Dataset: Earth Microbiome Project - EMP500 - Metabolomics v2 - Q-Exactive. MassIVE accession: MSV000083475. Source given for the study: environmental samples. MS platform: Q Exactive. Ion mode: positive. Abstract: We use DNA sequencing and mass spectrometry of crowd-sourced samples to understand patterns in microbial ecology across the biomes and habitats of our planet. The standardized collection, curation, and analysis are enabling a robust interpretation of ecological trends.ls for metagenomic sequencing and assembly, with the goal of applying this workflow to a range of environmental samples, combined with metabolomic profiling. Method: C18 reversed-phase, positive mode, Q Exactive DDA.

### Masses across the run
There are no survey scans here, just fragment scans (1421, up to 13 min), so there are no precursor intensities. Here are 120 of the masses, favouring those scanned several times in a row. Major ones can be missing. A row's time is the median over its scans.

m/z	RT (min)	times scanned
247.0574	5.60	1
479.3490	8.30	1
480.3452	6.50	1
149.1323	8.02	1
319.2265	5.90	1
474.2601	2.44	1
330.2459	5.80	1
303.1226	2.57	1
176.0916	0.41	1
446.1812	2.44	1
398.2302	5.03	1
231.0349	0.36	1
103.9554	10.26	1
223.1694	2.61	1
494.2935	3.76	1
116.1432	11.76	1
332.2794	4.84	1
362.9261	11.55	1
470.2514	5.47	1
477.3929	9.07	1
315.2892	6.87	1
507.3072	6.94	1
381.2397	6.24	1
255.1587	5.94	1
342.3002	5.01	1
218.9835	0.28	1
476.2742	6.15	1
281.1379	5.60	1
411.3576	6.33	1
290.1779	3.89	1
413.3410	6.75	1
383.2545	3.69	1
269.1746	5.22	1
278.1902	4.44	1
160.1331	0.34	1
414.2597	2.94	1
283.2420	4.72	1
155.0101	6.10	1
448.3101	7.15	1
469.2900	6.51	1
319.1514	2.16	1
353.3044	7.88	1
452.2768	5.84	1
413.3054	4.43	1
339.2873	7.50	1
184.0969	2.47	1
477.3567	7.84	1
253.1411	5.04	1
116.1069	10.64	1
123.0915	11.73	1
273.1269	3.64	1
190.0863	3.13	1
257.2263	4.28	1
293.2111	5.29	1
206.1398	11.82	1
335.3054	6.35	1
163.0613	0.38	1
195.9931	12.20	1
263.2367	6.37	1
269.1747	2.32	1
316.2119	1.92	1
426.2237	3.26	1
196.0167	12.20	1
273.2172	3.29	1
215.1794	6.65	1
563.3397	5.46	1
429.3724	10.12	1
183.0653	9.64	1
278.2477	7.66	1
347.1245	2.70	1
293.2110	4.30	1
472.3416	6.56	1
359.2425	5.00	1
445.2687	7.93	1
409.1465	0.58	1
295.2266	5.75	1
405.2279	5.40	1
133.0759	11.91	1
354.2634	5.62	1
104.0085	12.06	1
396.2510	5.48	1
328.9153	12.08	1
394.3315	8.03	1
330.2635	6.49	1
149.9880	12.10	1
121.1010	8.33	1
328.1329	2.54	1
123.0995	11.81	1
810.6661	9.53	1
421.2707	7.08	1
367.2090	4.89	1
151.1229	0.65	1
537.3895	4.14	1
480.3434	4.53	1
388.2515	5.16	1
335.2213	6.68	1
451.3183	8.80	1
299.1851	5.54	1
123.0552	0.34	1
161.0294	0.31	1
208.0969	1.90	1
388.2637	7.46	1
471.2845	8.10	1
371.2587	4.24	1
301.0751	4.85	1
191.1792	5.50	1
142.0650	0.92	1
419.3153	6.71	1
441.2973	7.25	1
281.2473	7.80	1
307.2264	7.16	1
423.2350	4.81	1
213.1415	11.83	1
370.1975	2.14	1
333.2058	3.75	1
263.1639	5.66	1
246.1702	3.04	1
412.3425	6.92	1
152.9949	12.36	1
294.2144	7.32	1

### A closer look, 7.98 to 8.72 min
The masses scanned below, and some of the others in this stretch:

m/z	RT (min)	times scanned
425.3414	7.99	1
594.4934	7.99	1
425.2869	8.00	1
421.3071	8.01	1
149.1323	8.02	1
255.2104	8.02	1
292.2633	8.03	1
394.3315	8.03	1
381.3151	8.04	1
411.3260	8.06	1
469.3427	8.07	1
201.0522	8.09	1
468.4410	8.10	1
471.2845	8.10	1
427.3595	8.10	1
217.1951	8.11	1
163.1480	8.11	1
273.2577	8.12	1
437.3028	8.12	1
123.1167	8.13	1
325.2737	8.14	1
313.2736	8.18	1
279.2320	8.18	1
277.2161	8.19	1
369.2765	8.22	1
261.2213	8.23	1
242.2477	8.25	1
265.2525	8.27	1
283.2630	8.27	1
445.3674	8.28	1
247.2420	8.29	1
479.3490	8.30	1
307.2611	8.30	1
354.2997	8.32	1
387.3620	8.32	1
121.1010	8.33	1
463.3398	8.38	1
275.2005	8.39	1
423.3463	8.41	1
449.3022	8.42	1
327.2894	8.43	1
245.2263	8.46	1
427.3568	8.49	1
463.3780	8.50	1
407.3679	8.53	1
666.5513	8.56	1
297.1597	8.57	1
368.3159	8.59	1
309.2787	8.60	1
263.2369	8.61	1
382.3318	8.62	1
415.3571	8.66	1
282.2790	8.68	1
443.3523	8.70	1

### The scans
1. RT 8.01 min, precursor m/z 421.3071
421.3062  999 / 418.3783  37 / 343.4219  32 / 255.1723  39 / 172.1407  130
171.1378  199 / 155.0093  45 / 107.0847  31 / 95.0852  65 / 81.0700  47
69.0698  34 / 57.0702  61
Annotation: The ion is C27H42NaO2+. Another ion of the same compound would help confirm this.
Assigned peaks: m/z 421.3062 C27H42NaO2+ precursor; m/z 255.1723 C16H24NaO+; m/z 171.1378 C10H19O2+; m/z 107.0847 C8H11+; m/z 95.0852 C7H11+; m/z 81.0700 C6H9+; m/z 69.0698 C5H9+; m/z 57.0702 C4H9+

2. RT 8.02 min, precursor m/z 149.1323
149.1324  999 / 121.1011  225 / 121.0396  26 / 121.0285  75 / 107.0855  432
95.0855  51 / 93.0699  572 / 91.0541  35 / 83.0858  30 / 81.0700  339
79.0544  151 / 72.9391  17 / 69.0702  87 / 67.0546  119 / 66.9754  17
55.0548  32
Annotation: The ion is C11H17+.
Assigned peaks: m/z 149.1324 C11H17+ precursor; m/z 121.1011 C9H13+ (loss of C2H4); m/z 107.0855 C8H11+ (loss of C3H6); m/z 95.0855 C7H11+ (loss of C4H6); m/z 93.0699 C7H9+ (loss of C4H8); m/z 91.0541 C7H7+ (loss of C4H10); m/z 83.0858 C6H11+ (loss of C5H6); m/z 81.0700 C6H9+ (loss of C5H8); m/z 79.0544 C6H7+ (loss of C5H10); m/z 69.0702 C5H9+ (loss of C6H8); m/z 67.0546 C5H7+ (loss of C6H10); m/z 55.0548 C4H7+ (loss of C7H10)

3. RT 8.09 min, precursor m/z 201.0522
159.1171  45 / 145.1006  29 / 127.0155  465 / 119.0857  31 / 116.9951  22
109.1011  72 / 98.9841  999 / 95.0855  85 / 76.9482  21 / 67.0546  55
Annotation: Likely formula C5H13O6P ([M+H]+, ion C5H14O6P+).
Possible structures for C5H13O6P [M+H]+ (probability): 0.39 2,3-dihydroxypropyl ethyl hydrogen phosphate, CCOP(=O)(O)OCC(O)CO; 0.19 1,3-dihydroxypropan-2-yl ethyl hydrogen phosphate, CCOP(=O)(O)OC(CO)CO; 0.42 other
Assigned peaks: m/z 127.0155 C2H8O4P+ (loss of C3H6O2); m/z 98.9841 H4O4P+; m/z 67.0546 C5H7+

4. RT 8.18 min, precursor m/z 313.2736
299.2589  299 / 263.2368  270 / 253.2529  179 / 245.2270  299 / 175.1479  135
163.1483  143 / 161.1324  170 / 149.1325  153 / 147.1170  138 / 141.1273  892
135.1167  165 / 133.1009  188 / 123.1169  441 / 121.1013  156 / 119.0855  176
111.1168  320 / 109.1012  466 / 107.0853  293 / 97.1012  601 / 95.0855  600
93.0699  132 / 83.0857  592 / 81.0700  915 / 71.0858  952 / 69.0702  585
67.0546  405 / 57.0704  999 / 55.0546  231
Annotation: The ion is C19H37O3+. Likely class: Fatty Acyls.
Assigned peaks: m/z 299.2589 C18H35O3+ (loss of CH2); m/z 263.2368 C18H31O+; m/z 253.2529 C17H33O+ (loss of C2H4O2); m/z 245.2270 C18H29+; m/z 163.1483 C12H19+; m/z 161.1324 C12H17+; m/z 149.1325 C11H17+; m/z 147.1170 C11H15+; m/z 141.1273 C9H17O+; m/z 135.1167 C10H15+; m/z 133.1009 C10H13+; m/z 123.1169 C9H15+; m/z 121.1013 C9H13+; m/z 119.0855 C9H11+; m/z 111.1168 C8H15+; m/z 109.1012 C8H13+; m/z 107.0853 C8H11+; m/z 97.1012 C7H13+; m/z 95.0855 C7H11+; m/z 93.0699 C7H9+; m/z 83.0857 C6H11+; m/z 81.0700 C6H9+; m/z 71.0858 C5H11+; m/z 69.0702 C5H9+; m/z 67.0546 C5H7+; m/z 57.0704 C4H9+; m/z 55.0546 C4H7+

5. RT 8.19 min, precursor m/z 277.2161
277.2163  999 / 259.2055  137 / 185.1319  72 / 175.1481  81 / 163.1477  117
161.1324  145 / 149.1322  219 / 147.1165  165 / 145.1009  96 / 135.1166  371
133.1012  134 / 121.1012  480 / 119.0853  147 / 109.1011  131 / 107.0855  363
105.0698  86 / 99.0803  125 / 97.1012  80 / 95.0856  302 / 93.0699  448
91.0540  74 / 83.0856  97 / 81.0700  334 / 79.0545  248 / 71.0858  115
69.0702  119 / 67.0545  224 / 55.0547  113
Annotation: The ion is C18H29O2+.
Assigned peaks: m/z 277.2163 C18H29O2+ precursor; m/z 259.2055 C18H27O+ (loss of H2O); m/z 175.1481 C13H19+; m/z 163.1477 C12H19+; m/z 161.1324 C12H17+; m/z 149.1322 C11H17+; m/z 147.1165 C11H15+; m/z 145.1009 C11H13+; m/z 135.1166 C10H15+; m/z 133.1012 C10H13+; m/z 121.1012 C9H13+; m/z 119.0853 C9H11+; m/z 109.1011 C8H13+; m/z 107.0855 C8H11+; m/z 105.0698 C8H9+; m/z 99.0803 C6H11O+; m/z 97.1012 C7H13+; m/z 95.0856 C7H11+; m/z 93.0699 C7H9+; m/z 91.0540 C7H7+; m/z 83.0856 C6H11+; m/z 81.0700 C6H9+; m/z 79.0545 C6H7+; m/z 71.0858 C5H11+; m/z 69.0702 C5H9+; m/z 67.0545 C5H7+; m/z 55.0547 C4H7+

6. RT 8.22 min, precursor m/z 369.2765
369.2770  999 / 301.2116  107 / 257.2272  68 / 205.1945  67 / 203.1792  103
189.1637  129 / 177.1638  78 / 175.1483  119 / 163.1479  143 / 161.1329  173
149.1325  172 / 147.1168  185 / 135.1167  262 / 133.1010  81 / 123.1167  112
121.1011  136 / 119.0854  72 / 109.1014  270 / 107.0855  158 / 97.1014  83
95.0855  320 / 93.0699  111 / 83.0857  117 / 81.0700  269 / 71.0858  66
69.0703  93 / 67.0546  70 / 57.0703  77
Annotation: The ion is C23H38NaO2+. Another ion of the same compound would help confirm this.
Assigned peaks: m/z 369.2770 C23H38NaO2+ precursor; m/z 257.2272 C19H29+; m/z 205.1945 C15H25+; m/z 203.1792 C15H23+; m/z 189.1637 C14H21+; m/z 177.1638 C13H21+; m/z 175.1483 C13H19+; m/z 163.1479 C12H19+; m/z 161.1329 C12H17+; m/z 149.1325 C11H17+; m/z 147.1168 C11H15+; m/z 135.1167 C10H15+; m/z 133.1010 C10H13+; m/z 123.1167 C9H15+; m/z 121.1011 C9H13+; m/z 119.0854 C9H11+; m/z 109.1014 C8H13+; m/z 107.0855 C8H11+; m/z 97.1014 C7H13+; m/z 95.0855 C7H11+; m/z 93.0699 C7H9+; m/z 83.0857 C6H11+; m/z 81.0700 C6H9+; m/z 71.0858 C5H11+; m/z 69.0703 C5H9+; m/z 67.0546 C5H7+; m/z 57.0703 C4H9+

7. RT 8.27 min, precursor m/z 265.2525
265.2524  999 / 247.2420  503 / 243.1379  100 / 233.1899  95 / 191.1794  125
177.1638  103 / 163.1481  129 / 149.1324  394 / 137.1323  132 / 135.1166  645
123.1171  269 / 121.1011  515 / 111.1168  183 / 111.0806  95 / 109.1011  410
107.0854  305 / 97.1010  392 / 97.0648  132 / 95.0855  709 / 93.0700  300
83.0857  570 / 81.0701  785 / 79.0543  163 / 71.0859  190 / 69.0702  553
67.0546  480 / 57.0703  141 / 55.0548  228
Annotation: The ion is C18H33O+. Likely class: Fatty Acyls.
Assigned peaks: m/z 265.2524 C18H33O+ precursor; m/z 247.2420 C18H31+ (loss of H2O); m/z 191.1794 C14H23+ (loss of C4H10O); m/z 177.1638 C13H21+ (loss of C5H12O); m/z 163.1481 C12H19+; m/z 149.1324 C11H17+; m/z 137.1323 C10H17+; m/z 135.1166 C10H15+; m/z 123.1171 C9H15+; m/z 121.1011 C9H13+; m/z 111.1168 C8H15+; m/z 111.0806 C7H11O+; m/z 109.1011 C8H13+; m/z 107.0854 C8H11+; m/z 97.1010 C7H13+; m/z 97.0648 C6H9O+; m/z 95.0855 C7H11+; m/z 93.0700 C7H9+; m/z 83.0857 C6H11+; m/z 81.0701 C6H9+; m/z 79.0543 C6H7+; m/z 71.0859 C5H11+; m/z 69.0702 C5H9+; m/z 67.0546 C5H7+; m/z 57.0703 C4H9+; m/z 55.0548 C4H7+

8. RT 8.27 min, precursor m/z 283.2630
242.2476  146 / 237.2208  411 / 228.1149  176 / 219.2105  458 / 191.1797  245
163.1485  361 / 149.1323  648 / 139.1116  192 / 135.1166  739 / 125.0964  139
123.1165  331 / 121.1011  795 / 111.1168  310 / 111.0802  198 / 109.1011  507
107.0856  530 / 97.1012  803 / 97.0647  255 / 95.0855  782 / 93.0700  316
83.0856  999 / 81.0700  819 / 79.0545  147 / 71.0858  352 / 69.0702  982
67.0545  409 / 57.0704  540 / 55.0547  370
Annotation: Tentative: FA 18:1 (C18H34O2, [M+H]+). Compound class: fatty acid.
Assigned peaks: m/z 219.2105 C16H27+; m/z 149.1323 C11H17+; m/z 139.1116 C9H15O+; m/z 135.1166 C10H15+; m/z 125.0964 C8H13O+; m/z 123.1165 C9H15+; m/z 121.1011 C9H13+; m/z 111.1168 C8H15+; m/z 111.0802 C7H11O+; m/z 109.1011 C8H13+; m/z 107.0856 C8H11+; m/z 97.1012 C7H13+; m/z 97.0647 C6H9O+; m/z 95.0855 C7H11+; m/z 93.0700 C7H9+; m/z 83.0856 C6H11+; m/z 81.0700 C6H9+; m/z 79.0545 C6H7+; m/z 71.0858 C5H11+; m/z 69.0702 C5H9+; m/z 67.0545 C5H7+; m/z 57.0704 C4H9+; m/z 55.0547 C4H7+

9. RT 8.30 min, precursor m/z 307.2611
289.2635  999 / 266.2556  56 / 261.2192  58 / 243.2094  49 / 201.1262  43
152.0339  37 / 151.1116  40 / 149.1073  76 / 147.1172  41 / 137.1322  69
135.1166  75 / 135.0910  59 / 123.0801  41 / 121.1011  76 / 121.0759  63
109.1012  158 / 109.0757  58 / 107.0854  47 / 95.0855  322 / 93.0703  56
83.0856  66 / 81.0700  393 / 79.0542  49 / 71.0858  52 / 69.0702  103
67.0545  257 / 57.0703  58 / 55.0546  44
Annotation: Fragments with one fitting formula: 137.1322 C10H17+, 135.1166 C10H15+, 121.1011 C9H13+, 95.0855 C7H11+, 93.0703 C7H9+, 83.0856 C6H11+, 81.0700 C6H9+, 71.0858 C5H11+, 69.0702 C5H9+, 67.0545 C5H7+, 57.0703 C4H9+.

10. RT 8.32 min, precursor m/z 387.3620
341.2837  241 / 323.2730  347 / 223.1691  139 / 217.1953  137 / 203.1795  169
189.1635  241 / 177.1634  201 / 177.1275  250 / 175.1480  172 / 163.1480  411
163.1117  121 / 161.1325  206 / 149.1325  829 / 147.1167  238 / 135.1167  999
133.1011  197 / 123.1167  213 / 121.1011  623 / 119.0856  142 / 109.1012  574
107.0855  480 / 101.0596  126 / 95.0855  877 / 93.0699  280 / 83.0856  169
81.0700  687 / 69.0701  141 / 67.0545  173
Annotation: The ion is C27H47O+. Likely class: Steroids and steroid derivatives.
Possible structures for C27H46O [M+H]+ (probability): 0.11 CC(CO)CC=CC(C)C1CCC2C3CCC4CCCCC4(C)C3CCC12C; 0.08 Cholestan-3-One, CC(C)CCCC(C)C1CCC2C3CCC4CC(=O)CCC4(C)C3CCC12C; 0.04 CCCC(=O)CCC(C)C1CCC2C3CCC4CCCCC4(C)C3CCC12C; 0.77 other
Assigned peaks: m/z 217.1953 C16H25+; m/z 203.1795 C15H23+; m/z 189.1635 C14H21+; m/z 177.1634 C13H21+; m/z 177.1275 C12H17O+; m/z 175.1480 C13H19+; m/z 163.1480 C12H19+; m/z 163.1117 C11H15O+; m/z 161.1325 C12H17+; m/z 149.1325 C11H17+; m/z 147.1167 C11H15+; m/z 135.1167 C10H15+; m/z 133.1011 C10H13+; m/z 123.1167 C9H15+; m/z 121.1011 C9H13+; m/z 119.0856 C9H11+; m/z 109.1012 C8H13+; m/z 107.0855 C8H11+; m/z 95.0855 C7H11+; m/z 93.0699 C7H9+; m/z 83.0856 C6H11+; m/z 81.0700 C6H9+; m/z 69.0701 C5H9+; m/z 67.0545 C5H7+

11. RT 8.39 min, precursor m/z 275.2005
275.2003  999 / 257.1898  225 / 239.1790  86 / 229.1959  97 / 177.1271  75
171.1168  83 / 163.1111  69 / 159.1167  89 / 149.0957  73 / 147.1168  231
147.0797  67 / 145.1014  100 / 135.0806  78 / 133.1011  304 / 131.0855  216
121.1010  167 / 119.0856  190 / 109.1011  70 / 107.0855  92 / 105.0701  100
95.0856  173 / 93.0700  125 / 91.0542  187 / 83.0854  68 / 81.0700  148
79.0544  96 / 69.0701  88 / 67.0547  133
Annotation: The ion is C18H27O2+. Likely class: Fatty Acyls.
Assigned peaks: m/z 275.2003 C18H27O2+ precursor; m/z 257.1898 C18H25O+ (loss of H2O); m/z 239.1790 C18H23+ (loss of 2 H2O); m/z 229.1959 C17H25+ (loss of CH2O2); m/z 177.1271 C12H17O+ (loss of C6H10O); m/z 171.1168 C13H15+; m/z 163.1111 C11H15O+; m/z 159.1167 C12H15+; m/z 149.0957 C10H13O+; m/z 147.1168 C11H15+; m/z 147.0797 C10H11O+; m/z 145.1014 C11H13+; m/z 135.0806 C9H11O+; m/z 133.1011 C10H13+; m/z 131.0855 C10H11+; m/z 121.1010 C9H13+; m/z 119.0856 C9H11+; m/z 109.1011 C8H13+; m/z 107.0855 C8H11+; m/z 105.0701 C8H9+; m/z 95.0856 C7H11+; m/z 93.0700 C7H9+; m/z 91.0542 C7H7+; m/z 83.0854 C6H11+; m/z 81.0700 C6H9+; m/z 79.0544 C6H7+; m/z 69.0701 C5H9+; m/z 67.0547 C5H7+

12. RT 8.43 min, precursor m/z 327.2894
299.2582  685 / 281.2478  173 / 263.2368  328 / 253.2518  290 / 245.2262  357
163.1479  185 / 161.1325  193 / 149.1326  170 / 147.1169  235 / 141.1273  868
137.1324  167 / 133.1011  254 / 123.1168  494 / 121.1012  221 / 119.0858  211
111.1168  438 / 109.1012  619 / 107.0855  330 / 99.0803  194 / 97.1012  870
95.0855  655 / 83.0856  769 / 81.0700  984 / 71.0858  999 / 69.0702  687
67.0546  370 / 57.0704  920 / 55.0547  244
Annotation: The ion is C20H39O3+.
Assigned peaks: m/z 299.2582 C18H35O3+ (loss of C2H4); m/z 281.2478 C18H33O2+ (loss of C2H6O); m/z 263.2368 C18H31O+; m/z 253.2518 C17H33O+ (loss of C3H6O2); m/z 245.2262 C18H29+; m/z 163.1479 C12H19+; m/z 161.1325 C12H17+; m/z 149.1326 C11H17+; m/z 147.1169 C11H15+; m/z 141.1273 C9H17O+; m/z 137.1324 C10H17+; m/z 133.1011 C10H13+; m/z 123.1168 C9H15+; m/z 121.1012 C9H13+; m/z 119.0858 C9H11+; m/z 111.1168 C8H15+; m/z 109.1012 C8H13+; m/z 107.0855 C8H11+; m/z 99.0803 C6H11O+; m/z 97.1012 C7H13+; m/z 95.0855 C7H11+; m/z 83.0856 C6H11+; m/z 81.0700 C6H9+; m/z 71.0858 C5H11+; m/z 69.0702 C5H9+; m/z 67.0546 C5H7+; m/z 57.0704 C4H9+; m/z 55.0547 C4H7+

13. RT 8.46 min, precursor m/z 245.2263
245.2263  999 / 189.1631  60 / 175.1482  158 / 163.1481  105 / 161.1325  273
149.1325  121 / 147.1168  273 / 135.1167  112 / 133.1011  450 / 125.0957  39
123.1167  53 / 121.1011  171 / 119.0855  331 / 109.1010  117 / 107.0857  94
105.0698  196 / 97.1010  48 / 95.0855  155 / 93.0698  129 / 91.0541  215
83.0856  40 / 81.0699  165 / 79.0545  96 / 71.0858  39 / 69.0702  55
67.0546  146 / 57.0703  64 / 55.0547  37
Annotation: The ion is C18H29+.
Assigned peaks: m/z 245.2263 C18H29+ precursor; m/z 189.1631 C14H21+ (loss of C4H8); m/z 175.1482 C13H19+ (loss of C5H10); m/z 163.1481 C12H19+ (loss of C6H10); m/z 161.1325 C12H17+ (loss of C6H12); m/z 149.1325 C11H17+ (loss of C7H12); m/z 147.1168 C11H15+ (loss of C7H14); m/z 135.1167 C10H15+; m/z 133.1011 C10H13+; m/z 123.1167 C9H15+; m/z 121.1011 C9H13+; m/z 119.0855 C9H11+; m/z 109.1010 C8H13+; m/z 107.0857 C8H11+; m/z 105.0698 C8H9+; m/z 97.1010 C7H13+; m/z 95.0855 C7H11+; m/z 93.0698 C7H9+; m/z 91.0541 C7H7+; m/z 83.0856 C6H11+; m/z 81.0699 C6H9+; m/z 79.0545 C6H7+; m/z 71.0858 C5H11+; m/z 69.0702 C5H9+; m/z 67.0546 C5H7+; m/z 57.0703 C4H9+; m/z 55.0547 C4H7+

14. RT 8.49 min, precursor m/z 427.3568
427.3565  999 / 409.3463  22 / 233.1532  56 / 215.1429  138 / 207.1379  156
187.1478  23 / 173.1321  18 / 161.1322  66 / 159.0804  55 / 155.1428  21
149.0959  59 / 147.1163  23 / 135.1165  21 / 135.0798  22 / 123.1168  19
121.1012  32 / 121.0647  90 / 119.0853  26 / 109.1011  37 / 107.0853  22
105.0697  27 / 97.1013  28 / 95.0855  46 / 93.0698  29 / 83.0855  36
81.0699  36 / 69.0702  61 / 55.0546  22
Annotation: The ion is C29H47O2+.
Assigned peaks: m/z 427.3565 C29H47O2+ precursor; m/z 409.3463 C29H45O+ (loss of H2O); m/z 233.1532 C15H21O2+; m/z 215.1429 C15H19O+; m/z 207.1379 C13H19O2+; m/z 187.1478 C14H19+; m/z 173.1321 C13H17+; m/z 161.1322 C12H17+; m/z 159.0804 C11H11O+; m/z 155.1428 C10H19O+; m/z 149.0959 C10H13O+; m/z 147.1163 C11H15+; m/z 135.1165 C10H15+; m/z 135.0798 C9H11O+; m/z 123.1168 C9H15+; m/z 121.1012 C9H13+; m/z 121.0647 C8H9O+; m/z 119.0853 C9H11+; m/z 109.1011 C8H13+; m/z 107.0853 C8H11+; m/z 105.0697 C8H9+; m/z 97.1013 C7H13+; m/z 95.0855 C7H11+; m/z 93.0698 C7H9+; m/z 83.0855 C6H11+; m/z 81.0699 C6H9+; m/z 69.0702 C5H9+; m/z 55.0546 C4H7+

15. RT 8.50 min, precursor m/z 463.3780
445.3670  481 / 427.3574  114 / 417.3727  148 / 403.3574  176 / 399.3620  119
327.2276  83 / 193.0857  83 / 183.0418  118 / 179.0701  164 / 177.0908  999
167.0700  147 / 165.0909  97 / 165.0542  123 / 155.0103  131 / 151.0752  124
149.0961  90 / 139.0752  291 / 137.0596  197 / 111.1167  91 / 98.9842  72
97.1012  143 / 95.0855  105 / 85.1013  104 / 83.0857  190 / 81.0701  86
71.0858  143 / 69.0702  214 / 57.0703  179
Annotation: The ion is C29H51O4+.
Assigned peaks: m/z 445.3670 C29H49O3+ (loss of H2O); m/z 427.3574 C29H47O2+ (loss of 2 H2O); m/z 417.3727 C28H49O2+ (loss of CH2O2); m/z 403.3574 C27H47O2+ (loss of C2H4O2); m/z 399.3620 C28H47O+ (loss of CH2O2 + H2O); m/z 193.0857 C11H13O3+; m/z 179.0701 C10H11O3+; m/z 177.0908 C11H13O2+; m/z 167.0700 C9H11O3+; m/z 165.0909 C10H13O2+; m/z 165.0542 C9H9O3+; m/z 151.0752 C9H11O2+; m/z 149.0961 C10H13O+; m/z 139.0752 C8H11O2+; m/z 137.0596 C8H9O2+; m/z 111.1167 C8H15+; m/z 97.1012 C7H13+; m/z 95.0855 C7H11+; m/z 85.1013 C6H13+; m/z 83.0857 C6H11+; m/z 81.0701 C6H9+; m/z 71.0858 C5H11+; m/z 69.0702 C5H9+; m/z 57.0703 C4H9+

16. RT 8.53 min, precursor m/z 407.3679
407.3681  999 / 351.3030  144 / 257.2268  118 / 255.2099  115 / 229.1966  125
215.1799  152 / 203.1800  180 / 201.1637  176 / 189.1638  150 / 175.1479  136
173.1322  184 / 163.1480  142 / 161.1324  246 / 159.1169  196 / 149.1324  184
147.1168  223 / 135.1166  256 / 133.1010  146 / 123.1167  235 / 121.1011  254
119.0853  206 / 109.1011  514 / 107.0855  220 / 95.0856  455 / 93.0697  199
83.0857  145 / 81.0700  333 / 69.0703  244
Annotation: The ion is C30H47+.
Assigned peaks: m/z 407.3681 C30H47+ precursor; m/z 257.2268 C19H29+; m/z 255.2099 C19H27+; m/z 215.1799 C16H23+; m/z 203.1800 C15H23+; m/z 201.1637 C15H21+; m/z 189.1638 C14H21+; m/z 175.1479 C13H19+; m/z 173.1322 C13H17+; m/z 163.1480 C12H19+; m/z 161.1324 C12H17+; m/z 159.1169 C12H15+; m/z 149.1324 C11H17+; m/z 147.1168 C11H15+; m/z 135.1166 C10H15+; m/z 133.1010 C10H13+; m/z 123.1167 C9H15+; m/z 121.1011 C9H13+; m/z 119.0853 C9H11+; m/z 109.1011 C8H13+; m/z 107.0855 C8H11+; m/z 95.0856 C7H11+; m/z 93.0697 C7H9+; m/z 83.0857 C6H11+; m/z 81.0700 C6H9+; m/z 69.0703 C5H9+

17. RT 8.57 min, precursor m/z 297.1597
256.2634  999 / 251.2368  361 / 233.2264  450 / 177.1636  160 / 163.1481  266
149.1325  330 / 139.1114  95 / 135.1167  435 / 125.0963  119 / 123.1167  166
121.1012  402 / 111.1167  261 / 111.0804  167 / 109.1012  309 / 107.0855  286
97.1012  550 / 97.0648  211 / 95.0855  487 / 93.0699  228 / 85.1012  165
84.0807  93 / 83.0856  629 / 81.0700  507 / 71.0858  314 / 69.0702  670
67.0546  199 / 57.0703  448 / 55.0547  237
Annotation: Fragments with one fitting formula: 163.1481 C12H19+, 149.1325 C11H17+, 139.1114 C9H15O+, 135.1167 C10H15+, 125.0963 C8H13O+, 123.1167 C9H15+, 121.1012 C9H13+, 111.1167 C8H15+, 111.0804 C7H11O+, 109.1012 C8H13+, 107.0855 C8H11+, 97.1012 C7H13+, 97.0648 C6H9O+, 95.0855 C7H11+, 93.0699 C7H9+, 85.1012 C6H13+, 84.0807 C5H10N+, 83.0856 C6H11+, 81.0700 C6H9+, 71.0858 C5H11+, 69.0702 C5H9+, 67.0546 C5H7+, 57.0703 C4H9+, 55.0547 C4H7+.

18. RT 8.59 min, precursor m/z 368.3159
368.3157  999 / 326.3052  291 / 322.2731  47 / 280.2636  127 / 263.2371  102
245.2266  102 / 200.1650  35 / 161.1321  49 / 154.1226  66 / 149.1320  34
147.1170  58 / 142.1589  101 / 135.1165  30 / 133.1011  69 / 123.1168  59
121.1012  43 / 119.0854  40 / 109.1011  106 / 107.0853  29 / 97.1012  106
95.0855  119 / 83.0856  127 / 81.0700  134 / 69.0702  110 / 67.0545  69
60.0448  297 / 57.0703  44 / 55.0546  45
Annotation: Best ion formula, uncertain: C22H42NO3+.
Assigned peaks: m/z 368.3157 C22H42NO3+ precursor; m/z 326.3052 C20H40NO2+ (loss of C2H2O); m/z 322.2731 C20H36NO2+ (loss of C2H6O); m/z 280.2636 C18H34NO+ (loss of C4H8O2); m/z 263.2371 C18H31O+; m/z 200.1650 C11H22NO2+; m/z 161.1321 C12H17+; m/z 154.1226 C9H16NO+; m/z 149.1320 C11H17+; m/z 147.1170 C11H15+; m/z 142.1589 C9H20N+; m/z 135.1165 C10H15+; m/z 133.1011 C10H13+; m/z 123.1168 C9H15+; m/z 121.1012 C9H13+; m/z 119.0854 C9H11+; m/z 109.1011 C8H13+; m/z 107.0853 C8H11+; m/z 97.1012 C7H13+; m/z 95.0855 C7H11+; m/z 83.0856 C6H11+; m/z 81.0700 C6H9+; m/z 69.0702 C5H9+; m/z 67.0545 C5H7+; m/z 60.0448 C2H6NO+; m/z 57.0703 C4H9+; m/z 55.0546 C4H7+

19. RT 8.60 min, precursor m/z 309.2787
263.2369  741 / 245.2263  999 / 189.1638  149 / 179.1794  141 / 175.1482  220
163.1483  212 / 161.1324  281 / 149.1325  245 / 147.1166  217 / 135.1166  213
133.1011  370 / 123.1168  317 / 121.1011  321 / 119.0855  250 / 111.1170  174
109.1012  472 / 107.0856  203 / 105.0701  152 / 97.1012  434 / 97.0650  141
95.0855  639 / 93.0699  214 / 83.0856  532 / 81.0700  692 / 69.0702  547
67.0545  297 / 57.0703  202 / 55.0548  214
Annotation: [M+H]+ of FA 18:2 ethyl ester, C20H36O2; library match, given at the level the spectrum supports. Compound class: fatty acid ester.
Assigned peaks: m/z 263.2369 C18H31O+ (loss of C2H6O); m/z 245.2263 C18H29+; m/z 179.1794 C13H23+; m/z 163.1483 C12H19+; m/z 161.1324 C12H17+; m/z 149.1325 C11H17+; m/z 147.1166 C11H15+; m/z 135.1166 C10H15+; m/z 133.1011 C10H13+; m/z 123.1168 C9H15+; m/z 121.1011 C9H13+; m/z 119.0855 C9H11+; m/z 111.1170 C8H15+; m/z 109.1012 C8H13+; m/z 107.0856 C8H11+; m/z 105.0701 C8H9+; m/z 97.1012 C7H13+; m/z 97.0650 C6H9O+; m/z 95.0855 C7H11+; m/z 93.0699 C7H9+; m/z 83.0856 C6H11+; m/z 81.0700 C6H9+

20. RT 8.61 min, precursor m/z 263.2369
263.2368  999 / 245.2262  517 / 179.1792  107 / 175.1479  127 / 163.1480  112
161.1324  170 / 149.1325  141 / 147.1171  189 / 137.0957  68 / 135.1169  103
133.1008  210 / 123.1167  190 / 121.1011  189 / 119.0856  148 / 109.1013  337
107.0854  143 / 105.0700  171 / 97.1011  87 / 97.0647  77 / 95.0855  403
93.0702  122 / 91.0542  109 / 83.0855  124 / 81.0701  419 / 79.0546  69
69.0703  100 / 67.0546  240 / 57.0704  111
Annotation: The ion is C18H31O+. Likely class: Fatty Acyls.
Assigned peaks: m/z 263.2368 C18H31O+ precursor; m/z 245.2262 C18H29+ (loss of H2O); m/z 179.1792 C13H23+ (loss of C5H8O); m/z 175.1479 C13H19+ (loss of C5H12O); m/z 163.1480 C12H19+; m/z 161.1324 C12H17+; m/z 149.1325 C11H17+; m/z 147.1171 C11H15+; m/z 137.0957 C9H13O+; m/z 135.1169 C10H15+; m/z 133.1008 C10H13+; m/z 123.1167 C9H15+; m/z 121.1011 C9H13+; m/z 119.0856 C9H11+; m/z 109.1013 C8H13+; m/z 107.0854 C8H11+; m/z 105.0700 C8H9+; m/z 97.1011 C7H13+; m/z 97.0647 C6H9O+; m/z 95.0855 C7H11+; m/z 93.0702 C7H9+; m/z 91.0542 C7H7+; m/z 83.0855 C6H11+; m/z 81.0701 C6H9+; m/z 79.0546 C6H7+; m/z 69.0703 C5H9+; m/z 67.0546 C5H7+; m/z 57.0704 C4H9+

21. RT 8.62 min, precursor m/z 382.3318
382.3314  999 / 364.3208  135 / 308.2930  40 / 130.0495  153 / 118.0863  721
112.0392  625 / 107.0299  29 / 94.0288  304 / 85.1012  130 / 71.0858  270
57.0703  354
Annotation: Likely formula C23H43NO3 ([M+H]+, ion C23H44NO3+).
Assigned peaks: m/z 382.3314 C23H44NO3+ precursor; m/z 364.3208 C23H42NO2+ (loss of H2O); m/z 130.0495 C5H8NO3+; m/z 118.0863 C5H12NO2+; m/z 112.0392 C5H6NO2+; m/z 94.0288 C5H4NO+; m/z 85.1012 C6H13+; m/z 71.0858 C5H11+; m/z 57.0703 C4H9+

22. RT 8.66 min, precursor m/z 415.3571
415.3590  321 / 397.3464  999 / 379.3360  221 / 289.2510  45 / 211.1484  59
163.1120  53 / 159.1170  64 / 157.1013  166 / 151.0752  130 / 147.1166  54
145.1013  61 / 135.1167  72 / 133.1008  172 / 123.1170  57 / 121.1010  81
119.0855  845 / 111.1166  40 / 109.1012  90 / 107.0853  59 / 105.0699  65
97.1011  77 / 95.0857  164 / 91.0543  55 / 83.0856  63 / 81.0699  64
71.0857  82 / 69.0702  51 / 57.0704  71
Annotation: The ion is C28H47O2+.
Assigned peaks: m/z 415.3590 C28H47O2+ precursor; m/z 397.3464 C28H45O+ (loss of H2O); m/z 379.3360 C28H43+ (loss of 2 H2O); m/z 211.1484 C16H19+; m/z 163.1120 C11H15O+; m/z 159.1170 C12H15+; m/z 157.1013 C12H13+; m/z 151.0752 C9H11O2+; m/z 147.1166 C11H15+; m/z 145.1013 C11H13+; m/z 135.1167 C10H15+; m/z 133.1008 C10H13+; m/z 123.1170 C9H15+; m/z 121.1010 C9H13+; m/z 119.0855 C9H11+; m/z 111.1166 C8H15+; m/z 109.1012 C8H13+; m/z 107.0853 C8H11+; m/z 105.0699 C8H9+; m/z 97.1011 C7H13+; m/z 95.0857 C7H11+; m/z 91.0543 C7H7+; m/z 83.0856 C6H11+; m/z 81.0699 C6H9+; m/z 71.0857 C5H11+; m/z 69.0702 C5H9+; m/z 57.0704 C4H9+

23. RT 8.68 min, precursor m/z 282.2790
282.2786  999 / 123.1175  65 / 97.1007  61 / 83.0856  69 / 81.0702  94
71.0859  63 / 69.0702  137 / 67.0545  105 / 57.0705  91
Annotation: The ion is C18H36NO+.
Assigned peaks: m/z 282.2786 C18H36NO+ precursor; m/z 123.1175 C9H15+; m/z 97.1007 C7H13+; m/z 83.0856 C6H11+; m/z 81.0702 C6H9+; m/z 71.0859 C5H11+; m/z 69.0702 C5H9+; m/z 67.0545 C5H7+; m/z 57.0705 C4H9+

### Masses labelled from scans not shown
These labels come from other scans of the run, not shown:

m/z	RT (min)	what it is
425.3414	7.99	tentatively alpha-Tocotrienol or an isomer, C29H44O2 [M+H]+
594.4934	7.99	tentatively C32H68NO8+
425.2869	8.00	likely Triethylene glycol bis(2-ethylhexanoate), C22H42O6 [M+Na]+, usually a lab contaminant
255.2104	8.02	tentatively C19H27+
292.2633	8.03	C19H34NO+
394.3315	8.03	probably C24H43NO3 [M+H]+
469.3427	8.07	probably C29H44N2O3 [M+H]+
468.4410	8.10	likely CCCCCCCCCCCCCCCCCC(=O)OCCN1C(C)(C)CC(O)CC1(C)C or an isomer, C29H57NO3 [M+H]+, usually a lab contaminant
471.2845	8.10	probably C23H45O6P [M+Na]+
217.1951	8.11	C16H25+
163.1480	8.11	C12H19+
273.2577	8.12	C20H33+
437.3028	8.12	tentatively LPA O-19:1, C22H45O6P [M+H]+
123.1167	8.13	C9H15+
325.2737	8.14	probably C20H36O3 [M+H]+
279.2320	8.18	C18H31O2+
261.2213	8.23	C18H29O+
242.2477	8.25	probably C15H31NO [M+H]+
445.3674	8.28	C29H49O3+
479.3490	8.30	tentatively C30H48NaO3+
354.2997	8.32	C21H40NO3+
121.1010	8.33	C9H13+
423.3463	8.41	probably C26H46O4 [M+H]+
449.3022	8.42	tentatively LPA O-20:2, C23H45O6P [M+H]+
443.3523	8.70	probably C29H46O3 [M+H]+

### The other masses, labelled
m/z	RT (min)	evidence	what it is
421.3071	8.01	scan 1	probably C27H42NaO2+
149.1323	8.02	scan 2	C11H17+
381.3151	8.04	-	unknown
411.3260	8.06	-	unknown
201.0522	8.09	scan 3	probably C5H13O6P [M+H]+
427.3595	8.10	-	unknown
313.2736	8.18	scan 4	C19H37O3+
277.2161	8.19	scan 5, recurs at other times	C18H29O2+ (perhaps background, or a peak's tail)
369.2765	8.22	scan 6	probably C23H38NaO2+
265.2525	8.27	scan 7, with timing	probably [M+H-H2O]+ of the molecule that gives 283.2630 (tentatively FA 18:1 or an isomer)
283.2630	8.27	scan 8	tentatively FA 18:1 or an isomer, C18H34O2 [M+H]+
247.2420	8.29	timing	probably [M+H-2H2O]+ of the molecule that gives 283.2630 (tentatively FA 18:1 or an isomer)
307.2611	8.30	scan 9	unknown
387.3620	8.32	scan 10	C27H47O+
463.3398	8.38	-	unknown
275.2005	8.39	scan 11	C18H27O2+
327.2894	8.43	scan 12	C20H39O3+
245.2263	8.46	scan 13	C18H29+
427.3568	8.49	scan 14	C29H47O2+
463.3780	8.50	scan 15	C29H51O4+
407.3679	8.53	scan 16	C30H47+
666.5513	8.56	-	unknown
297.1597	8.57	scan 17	unknown
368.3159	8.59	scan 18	tentatively C22H42NO3+
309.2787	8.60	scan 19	putatively FA 18:2 ethyl ester, C20H36O2 [M+H]+
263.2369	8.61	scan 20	C18H31O+
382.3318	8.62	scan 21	probably C23H43NO3 [M+H]+
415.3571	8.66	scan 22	C28H47O2+
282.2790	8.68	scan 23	C18H36NO+

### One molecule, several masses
- At 8.27 min, 3 masses probably come from one molecule, tentatively FA 18:1 or an isomer (C18H34O2): 283.2630 [M+H]+, 265.2525 [M+H-H2O]+ and 247.2420 [M+H-2H2O]+.